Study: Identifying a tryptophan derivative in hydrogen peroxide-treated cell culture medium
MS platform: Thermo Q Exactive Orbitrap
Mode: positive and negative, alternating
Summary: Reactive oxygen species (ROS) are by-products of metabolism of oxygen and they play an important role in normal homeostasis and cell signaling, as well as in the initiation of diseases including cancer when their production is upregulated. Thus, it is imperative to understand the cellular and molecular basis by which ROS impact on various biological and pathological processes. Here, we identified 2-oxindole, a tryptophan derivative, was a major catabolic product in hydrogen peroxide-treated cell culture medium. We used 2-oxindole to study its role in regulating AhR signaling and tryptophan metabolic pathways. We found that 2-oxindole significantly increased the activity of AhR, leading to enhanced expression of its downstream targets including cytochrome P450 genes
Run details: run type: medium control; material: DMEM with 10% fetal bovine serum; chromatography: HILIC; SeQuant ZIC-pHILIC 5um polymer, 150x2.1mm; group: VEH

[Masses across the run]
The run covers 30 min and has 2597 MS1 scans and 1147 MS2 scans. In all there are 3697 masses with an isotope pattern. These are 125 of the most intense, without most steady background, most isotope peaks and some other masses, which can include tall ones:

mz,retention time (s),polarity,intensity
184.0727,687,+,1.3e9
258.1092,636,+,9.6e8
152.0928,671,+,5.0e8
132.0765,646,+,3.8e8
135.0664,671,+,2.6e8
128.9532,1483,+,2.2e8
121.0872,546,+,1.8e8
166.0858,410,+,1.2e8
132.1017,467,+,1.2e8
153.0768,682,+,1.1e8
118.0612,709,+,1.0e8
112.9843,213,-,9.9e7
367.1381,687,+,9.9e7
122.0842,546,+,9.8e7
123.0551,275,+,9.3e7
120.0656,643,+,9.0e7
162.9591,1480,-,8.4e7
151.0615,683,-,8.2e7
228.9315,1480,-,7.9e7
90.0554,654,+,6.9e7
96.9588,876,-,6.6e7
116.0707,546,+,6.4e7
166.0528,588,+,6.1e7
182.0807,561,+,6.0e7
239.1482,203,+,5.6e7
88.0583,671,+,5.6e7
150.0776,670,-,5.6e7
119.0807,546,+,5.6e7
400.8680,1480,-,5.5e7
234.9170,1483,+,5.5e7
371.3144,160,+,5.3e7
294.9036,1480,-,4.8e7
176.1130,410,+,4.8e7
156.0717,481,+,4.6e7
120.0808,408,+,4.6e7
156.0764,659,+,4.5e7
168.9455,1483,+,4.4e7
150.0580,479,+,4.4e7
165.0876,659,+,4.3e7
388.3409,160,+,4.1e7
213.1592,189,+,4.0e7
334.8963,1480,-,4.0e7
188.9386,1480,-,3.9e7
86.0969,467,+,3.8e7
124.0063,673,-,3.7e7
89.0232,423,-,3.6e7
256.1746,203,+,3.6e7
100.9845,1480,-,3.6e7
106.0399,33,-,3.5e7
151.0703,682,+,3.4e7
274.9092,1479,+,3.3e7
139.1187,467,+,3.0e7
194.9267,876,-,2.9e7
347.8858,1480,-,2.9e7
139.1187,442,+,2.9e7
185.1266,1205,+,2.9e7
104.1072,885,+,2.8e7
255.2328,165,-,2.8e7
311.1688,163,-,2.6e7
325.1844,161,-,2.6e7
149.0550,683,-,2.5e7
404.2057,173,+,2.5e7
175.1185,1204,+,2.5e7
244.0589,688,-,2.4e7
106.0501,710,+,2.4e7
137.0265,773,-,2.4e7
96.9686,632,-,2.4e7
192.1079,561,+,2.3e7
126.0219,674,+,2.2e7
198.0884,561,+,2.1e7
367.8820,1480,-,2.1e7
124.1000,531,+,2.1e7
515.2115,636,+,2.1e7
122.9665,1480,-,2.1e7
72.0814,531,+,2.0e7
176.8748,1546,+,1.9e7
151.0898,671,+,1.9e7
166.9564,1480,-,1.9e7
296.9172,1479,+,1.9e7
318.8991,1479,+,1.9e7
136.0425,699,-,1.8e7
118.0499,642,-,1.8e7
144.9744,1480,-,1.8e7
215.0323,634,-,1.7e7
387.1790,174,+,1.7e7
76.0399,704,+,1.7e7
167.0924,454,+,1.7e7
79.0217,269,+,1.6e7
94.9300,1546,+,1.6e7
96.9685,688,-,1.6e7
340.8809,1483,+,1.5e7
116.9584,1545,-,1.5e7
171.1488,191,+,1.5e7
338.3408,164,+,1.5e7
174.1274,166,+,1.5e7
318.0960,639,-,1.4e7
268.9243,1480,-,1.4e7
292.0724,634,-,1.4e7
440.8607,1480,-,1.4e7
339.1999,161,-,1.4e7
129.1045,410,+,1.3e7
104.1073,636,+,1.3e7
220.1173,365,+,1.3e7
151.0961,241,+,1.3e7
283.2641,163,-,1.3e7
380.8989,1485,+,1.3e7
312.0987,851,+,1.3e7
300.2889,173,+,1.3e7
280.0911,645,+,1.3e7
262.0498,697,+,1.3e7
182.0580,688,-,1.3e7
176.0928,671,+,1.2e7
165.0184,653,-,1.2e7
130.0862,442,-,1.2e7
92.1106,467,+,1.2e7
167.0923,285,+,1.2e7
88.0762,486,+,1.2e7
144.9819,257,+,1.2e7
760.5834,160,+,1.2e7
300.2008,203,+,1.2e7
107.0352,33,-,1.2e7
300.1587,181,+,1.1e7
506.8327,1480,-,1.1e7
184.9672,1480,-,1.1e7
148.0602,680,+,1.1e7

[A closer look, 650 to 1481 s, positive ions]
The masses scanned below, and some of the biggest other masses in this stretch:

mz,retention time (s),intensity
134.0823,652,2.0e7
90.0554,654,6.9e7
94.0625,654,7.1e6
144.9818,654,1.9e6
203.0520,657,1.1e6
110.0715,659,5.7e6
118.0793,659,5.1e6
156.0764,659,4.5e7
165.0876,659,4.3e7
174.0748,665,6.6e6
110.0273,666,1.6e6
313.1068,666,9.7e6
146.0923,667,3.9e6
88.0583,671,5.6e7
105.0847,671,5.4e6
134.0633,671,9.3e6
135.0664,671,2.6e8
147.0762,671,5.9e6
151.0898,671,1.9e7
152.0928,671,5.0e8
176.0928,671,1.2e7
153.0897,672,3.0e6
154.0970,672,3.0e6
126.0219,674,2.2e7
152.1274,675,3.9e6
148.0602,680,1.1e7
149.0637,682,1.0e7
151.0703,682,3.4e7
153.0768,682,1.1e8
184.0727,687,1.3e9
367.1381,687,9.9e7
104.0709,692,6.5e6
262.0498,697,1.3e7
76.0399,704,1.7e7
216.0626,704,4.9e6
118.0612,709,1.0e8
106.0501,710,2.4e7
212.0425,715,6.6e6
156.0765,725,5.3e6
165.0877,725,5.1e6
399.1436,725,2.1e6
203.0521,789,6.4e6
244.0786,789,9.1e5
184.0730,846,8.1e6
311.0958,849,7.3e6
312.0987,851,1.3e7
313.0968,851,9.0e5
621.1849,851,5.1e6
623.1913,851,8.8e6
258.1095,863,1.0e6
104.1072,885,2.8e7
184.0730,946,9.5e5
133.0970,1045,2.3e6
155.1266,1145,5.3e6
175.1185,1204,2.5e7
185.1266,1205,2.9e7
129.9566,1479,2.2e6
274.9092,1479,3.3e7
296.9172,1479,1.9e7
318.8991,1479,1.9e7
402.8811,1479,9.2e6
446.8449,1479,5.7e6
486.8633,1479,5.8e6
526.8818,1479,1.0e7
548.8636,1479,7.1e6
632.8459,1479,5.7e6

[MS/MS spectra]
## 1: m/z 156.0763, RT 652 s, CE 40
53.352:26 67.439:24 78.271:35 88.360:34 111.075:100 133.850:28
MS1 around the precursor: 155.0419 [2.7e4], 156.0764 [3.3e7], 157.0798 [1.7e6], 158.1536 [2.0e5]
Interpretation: The ion is C6H10N3O2+. This scan alone may not settle the call. Some main peaks are unassigned, so the spectrum may be mixed.

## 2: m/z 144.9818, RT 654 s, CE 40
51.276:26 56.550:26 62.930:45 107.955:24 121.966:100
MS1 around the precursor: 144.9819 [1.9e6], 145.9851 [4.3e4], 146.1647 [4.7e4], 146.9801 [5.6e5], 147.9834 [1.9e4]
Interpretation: Likely inorganic or metal-containing ion. This scan alone may not settle the call. (p = 0.78)

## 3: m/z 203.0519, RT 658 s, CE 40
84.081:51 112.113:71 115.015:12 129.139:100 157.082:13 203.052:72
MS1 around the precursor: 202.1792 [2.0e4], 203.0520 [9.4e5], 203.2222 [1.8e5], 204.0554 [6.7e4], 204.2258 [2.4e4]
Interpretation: Unassigned.

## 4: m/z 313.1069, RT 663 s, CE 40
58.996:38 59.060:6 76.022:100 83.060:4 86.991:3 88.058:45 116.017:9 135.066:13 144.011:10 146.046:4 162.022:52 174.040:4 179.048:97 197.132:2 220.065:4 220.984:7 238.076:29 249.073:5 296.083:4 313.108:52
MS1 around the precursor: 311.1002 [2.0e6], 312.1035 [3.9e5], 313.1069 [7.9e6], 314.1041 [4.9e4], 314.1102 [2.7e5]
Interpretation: Losses from the precursor: C2H5NO2 to 238.076.

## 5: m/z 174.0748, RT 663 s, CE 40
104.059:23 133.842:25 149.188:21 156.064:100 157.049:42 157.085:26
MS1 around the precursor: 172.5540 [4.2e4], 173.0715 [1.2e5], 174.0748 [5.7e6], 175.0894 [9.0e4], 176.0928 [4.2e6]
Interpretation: Losses from the precursor: NH3 to 157.049, H2O to 156.064.

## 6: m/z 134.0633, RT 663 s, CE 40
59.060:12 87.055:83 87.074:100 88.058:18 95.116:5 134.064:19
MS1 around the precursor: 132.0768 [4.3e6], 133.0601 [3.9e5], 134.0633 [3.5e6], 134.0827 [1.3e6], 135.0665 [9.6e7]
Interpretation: No confident match or formula.

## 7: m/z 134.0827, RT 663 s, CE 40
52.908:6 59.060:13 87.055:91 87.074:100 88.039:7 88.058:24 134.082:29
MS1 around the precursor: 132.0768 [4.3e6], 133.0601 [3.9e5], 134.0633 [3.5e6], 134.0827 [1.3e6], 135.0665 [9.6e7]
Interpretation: No confident match or formula. The spectrum may be mixed.

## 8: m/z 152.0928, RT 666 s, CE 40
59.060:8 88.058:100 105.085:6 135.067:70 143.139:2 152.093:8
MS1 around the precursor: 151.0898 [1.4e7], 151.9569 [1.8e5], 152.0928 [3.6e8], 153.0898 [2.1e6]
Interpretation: Ion formula probably C6H10N5+. Some main peaks are unassigned, so the spectrum may be mixed.

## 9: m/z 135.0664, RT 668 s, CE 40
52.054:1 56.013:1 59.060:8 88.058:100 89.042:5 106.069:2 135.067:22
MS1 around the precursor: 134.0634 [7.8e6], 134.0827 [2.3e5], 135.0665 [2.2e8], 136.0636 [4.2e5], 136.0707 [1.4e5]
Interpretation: Comes out with scan 8, whose fragments include this mass, so it may be a piece formed before the scan. Going by this scan only: Ion formula probably C6H7N4+. May be an in-source fragment. Some main peaks are unassigned, so the spectrum may be mixed.

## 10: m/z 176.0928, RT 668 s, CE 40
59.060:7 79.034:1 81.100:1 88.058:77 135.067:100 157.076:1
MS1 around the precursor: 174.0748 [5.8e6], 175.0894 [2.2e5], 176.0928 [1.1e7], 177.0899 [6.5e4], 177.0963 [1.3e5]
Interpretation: Ion formula probably C8H10N5+. (p = 0.74).
Fragment ions:
  135.067 = C6H7N4+ loss of C2H3N
  59.060 = C2H7N2+ loss of C6H3N3

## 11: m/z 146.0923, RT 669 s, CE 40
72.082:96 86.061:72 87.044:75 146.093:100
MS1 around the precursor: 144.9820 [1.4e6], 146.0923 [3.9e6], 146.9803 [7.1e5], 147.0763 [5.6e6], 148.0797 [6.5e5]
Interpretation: [M+H]+ of C5H11N3O2; best candidate, uncertain: 4-guanidinobutanoic acid, NC(N)=NCCCC(=O)O. (p = 0.53).
Fragment ions:
  146.093 = C5H12N3O2+ precursor
  87.044 = C4H7O2+ loss of CH5N3
  86.061 = C4H8NO+ loss of CH4N2O
  72.082 = C4H10N+ loss of CH2N2O2
Possible structures for C5H11N3O2 [M+H]+ (probability):
  0.53 4-guanidinobutanoic acid, NC(N)=NCCCC(=O)O
  0.03 4-(hydrazinylmethylideneamino)butanoic acid, NN=CNCCCC(=O)O
  0.44 none of these

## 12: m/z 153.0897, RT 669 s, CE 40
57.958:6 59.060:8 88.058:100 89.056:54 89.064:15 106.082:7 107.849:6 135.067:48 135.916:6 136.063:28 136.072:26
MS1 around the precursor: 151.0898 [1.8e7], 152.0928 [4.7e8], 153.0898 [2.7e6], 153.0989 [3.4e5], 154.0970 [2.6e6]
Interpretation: Losses from the precursor: NH3 to 136.063.

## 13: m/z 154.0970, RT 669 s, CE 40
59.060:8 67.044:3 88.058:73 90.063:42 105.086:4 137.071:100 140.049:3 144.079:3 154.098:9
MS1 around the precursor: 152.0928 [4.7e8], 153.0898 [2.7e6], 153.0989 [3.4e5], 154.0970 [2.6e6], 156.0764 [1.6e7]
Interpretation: Losses from the precursor: NH3 to 137.071.

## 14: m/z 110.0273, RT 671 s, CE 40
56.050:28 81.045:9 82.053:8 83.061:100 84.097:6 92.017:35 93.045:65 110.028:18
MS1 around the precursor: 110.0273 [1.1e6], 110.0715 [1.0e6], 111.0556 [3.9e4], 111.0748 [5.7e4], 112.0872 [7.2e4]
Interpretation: Ion formula probably C2H8NO2S+.

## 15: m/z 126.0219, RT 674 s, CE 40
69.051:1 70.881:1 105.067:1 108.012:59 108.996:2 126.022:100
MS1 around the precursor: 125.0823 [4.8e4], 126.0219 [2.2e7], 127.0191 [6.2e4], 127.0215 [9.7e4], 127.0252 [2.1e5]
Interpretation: [M+H]+ of C2H7NO3S; best candidate, uncertain: Taurine, NCCS(=O)(=O)O. (p = 0.68).
Fragment ions:
  126.022 = C2H8NO3S+ precursor
  108.996 = C2H5O3S+ loss of NH3
  108.012 = C2H6NO2S+ loss of H2O
Possible structures for C2H7NO3S [M+H]+ (probability):
  0.68 Taurine, NCCS(=O)(=O)O
  0.32 none of these

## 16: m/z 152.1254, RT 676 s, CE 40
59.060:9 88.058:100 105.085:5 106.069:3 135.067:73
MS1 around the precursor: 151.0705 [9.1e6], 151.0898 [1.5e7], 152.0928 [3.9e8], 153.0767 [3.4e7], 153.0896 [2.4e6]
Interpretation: Not annotated.

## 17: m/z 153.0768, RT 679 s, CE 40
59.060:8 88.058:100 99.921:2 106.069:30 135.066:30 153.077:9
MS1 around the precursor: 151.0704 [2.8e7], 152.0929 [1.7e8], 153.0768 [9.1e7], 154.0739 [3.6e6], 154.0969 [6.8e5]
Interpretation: Losses from the precursor: H2O to 135.066.

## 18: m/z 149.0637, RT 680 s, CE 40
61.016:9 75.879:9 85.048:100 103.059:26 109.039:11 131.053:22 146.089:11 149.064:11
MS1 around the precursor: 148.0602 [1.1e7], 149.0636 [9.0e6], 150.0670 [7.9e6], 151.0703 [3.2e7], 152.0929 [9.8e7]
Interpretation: Ion formula probably C5H10NO4+. The selected precursor is its M+1 isotope peak.

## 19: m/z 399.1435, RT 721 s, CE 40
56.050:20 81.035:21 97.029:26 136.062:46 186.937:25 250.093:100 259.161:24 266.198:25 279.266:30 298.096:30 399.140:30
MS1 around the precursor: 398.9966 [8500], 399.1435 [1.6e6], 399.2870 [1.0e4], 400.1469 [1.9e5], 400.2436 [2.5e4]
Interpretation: The ion is C15H23N6O5S+.

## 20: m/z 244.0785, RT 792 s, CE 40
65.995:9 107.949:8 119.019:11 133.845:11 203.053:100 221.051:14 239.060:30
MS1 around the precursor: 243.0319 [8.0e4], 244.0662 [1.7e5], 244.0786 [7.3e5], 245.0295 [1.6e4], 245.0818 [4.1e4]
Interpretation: Tentative formulas, best first: C14H14NOS+ 0.17.

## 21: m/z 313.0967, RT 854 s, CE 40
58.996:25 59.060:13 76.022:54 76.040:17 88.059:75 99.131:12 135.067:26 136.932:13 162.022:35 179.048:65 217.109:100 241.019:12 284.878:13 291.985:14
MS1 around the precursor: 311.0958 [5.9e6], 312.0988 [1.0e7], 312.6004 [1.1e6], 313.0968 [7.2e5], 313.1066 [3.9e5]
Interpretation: No annotation. The spectrum may be mixed.

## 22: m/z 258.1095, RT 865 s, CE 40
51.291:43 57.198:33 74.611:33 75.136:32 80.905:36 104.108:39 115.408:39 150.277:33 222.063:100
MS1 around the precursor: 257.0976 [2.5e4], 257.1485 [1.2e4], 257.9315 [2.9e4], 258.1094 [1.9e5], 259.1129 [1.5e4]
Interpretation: Ion formula probably C8H21NO6P+. Some main peaks are unassigned, so the spectrum may be mixed.

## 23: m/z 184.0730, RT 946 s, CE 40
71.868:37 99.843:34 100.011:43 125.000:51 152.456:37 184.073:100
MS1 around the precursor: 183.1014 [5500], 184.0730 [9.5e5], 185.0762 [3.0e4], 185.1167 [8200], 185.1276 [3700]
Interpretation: The ion is C5H15NO4P+. This scan alone may not settle the call.

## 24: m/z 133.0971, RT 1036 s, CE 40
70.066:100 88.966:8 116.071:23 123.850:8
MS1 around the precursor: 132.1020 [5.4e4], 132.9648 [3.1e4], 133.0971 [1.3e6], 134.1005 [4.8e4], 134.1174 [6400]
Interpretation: Likely formula C5H12N2O2 ([M+H]+, ion C5H13N2O2+). (p = 0.77). Class: Carboxylic acids and derivatives.
Fragment ions:
  116.071 = C5H10NO2+ loss of NH3
  70.066 = C4H8N+ loss of CH5NO2
Possible structures for C5H12N2O2 [M+H]+ (probability):
  0.27 Ornithine, NCCCC(N)C(=O)O
  0.73 none of these

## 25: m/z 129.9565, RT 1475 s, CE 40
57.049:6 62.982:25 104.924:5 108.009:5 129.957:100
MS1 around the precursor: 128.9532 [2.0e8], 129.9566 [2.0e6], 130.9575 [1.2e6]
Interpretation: Likely inorganic or metal-containing ion. (p = 0.65)

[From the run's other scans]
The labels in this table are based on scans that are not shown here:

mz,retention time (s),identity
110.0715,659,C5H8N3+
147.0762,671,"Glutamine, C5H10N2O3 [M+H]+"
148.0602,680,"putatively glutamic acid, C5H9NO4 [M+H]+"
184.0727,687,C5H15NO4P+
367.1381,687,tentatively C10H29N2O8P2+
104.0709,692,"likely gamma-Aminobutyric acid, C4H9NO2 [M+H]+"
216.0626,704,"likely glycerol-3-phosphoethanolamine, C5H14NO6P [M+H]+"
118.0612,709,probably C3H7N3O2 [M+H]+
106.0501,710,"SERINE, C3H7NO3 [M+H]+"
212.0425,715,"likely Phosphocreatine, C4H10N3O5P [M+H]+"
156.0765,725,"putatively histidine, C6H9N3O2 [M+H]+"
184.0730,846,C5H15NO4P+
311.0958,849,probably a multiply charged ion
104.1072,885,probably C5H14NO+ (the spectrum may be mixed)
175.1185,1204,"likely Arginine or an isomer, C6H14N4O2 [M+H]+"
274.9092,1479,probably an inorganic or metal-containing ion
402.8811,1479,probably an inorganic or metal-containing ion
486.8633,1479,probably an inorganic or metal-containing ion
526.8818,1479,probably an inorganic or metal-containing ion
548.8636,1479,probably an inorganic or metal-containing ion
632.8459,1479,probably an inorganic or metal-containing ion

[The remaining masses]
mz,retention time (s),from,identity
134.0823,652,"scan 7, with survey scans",probably an isotope peak of 132.0765
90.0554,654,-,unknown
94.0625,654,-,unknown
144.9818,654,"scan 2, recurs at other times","probably an inorganic or metal-containing ion (perhaps background, or a peak's tail)"
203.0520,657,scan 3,unknown
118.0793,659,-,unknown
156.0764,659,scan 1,probably C6H10N3O2+ (the spectrum may be mixed)
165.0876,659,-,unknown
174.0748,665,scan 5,unknown
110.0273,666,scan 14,tentatively C2H8NO2S+
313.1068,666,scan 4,unknown
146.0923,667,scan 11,"tentatively 4-guanidinobutanoic acid, C5H11N3O2 [M+H]+"
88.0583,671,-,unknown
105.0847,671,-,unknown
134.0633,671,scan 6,unknown
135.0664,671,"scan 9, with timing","C6H7N4+, probably an in-source fragment of the molecule that gives 152.0928 (tentatively C6H10N5+)"
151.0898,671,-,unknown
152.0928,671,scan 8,tentatively C6H10N5+ (the spectrum may be mixed)
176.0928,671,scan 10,tentatively C8H10N5+
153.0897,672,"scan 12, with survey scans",probably an isotope peak of 152.0928
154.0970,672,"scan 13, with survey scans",probably an isotope peak of 152.0928
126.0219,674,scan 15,"tentatively Taurine, C2H7NO3S [M+H]+"
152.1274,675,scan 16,unknown
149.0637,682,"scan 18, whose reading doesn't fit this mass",unknown
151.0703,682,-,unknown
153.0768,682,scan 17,unknown
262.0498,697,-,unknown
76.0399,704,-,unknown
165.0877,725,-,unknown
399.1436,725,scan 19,probably C15H23N6O5S+
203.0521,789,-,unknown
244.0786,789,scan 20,unknown
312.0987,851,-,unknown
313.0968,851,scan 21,unknown
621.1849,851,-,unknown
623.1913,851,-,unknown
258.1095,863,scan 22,tentatively C8H21NO6P+ (the spectrum may be mixed)
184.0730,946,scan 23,probably C5H15NO4P+
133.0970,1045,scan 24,probably C5H12N2O2 [M+H]+
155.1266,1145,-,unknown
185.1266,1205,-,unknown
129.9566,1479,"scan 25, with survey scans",probably an isotope peak of 128.9532
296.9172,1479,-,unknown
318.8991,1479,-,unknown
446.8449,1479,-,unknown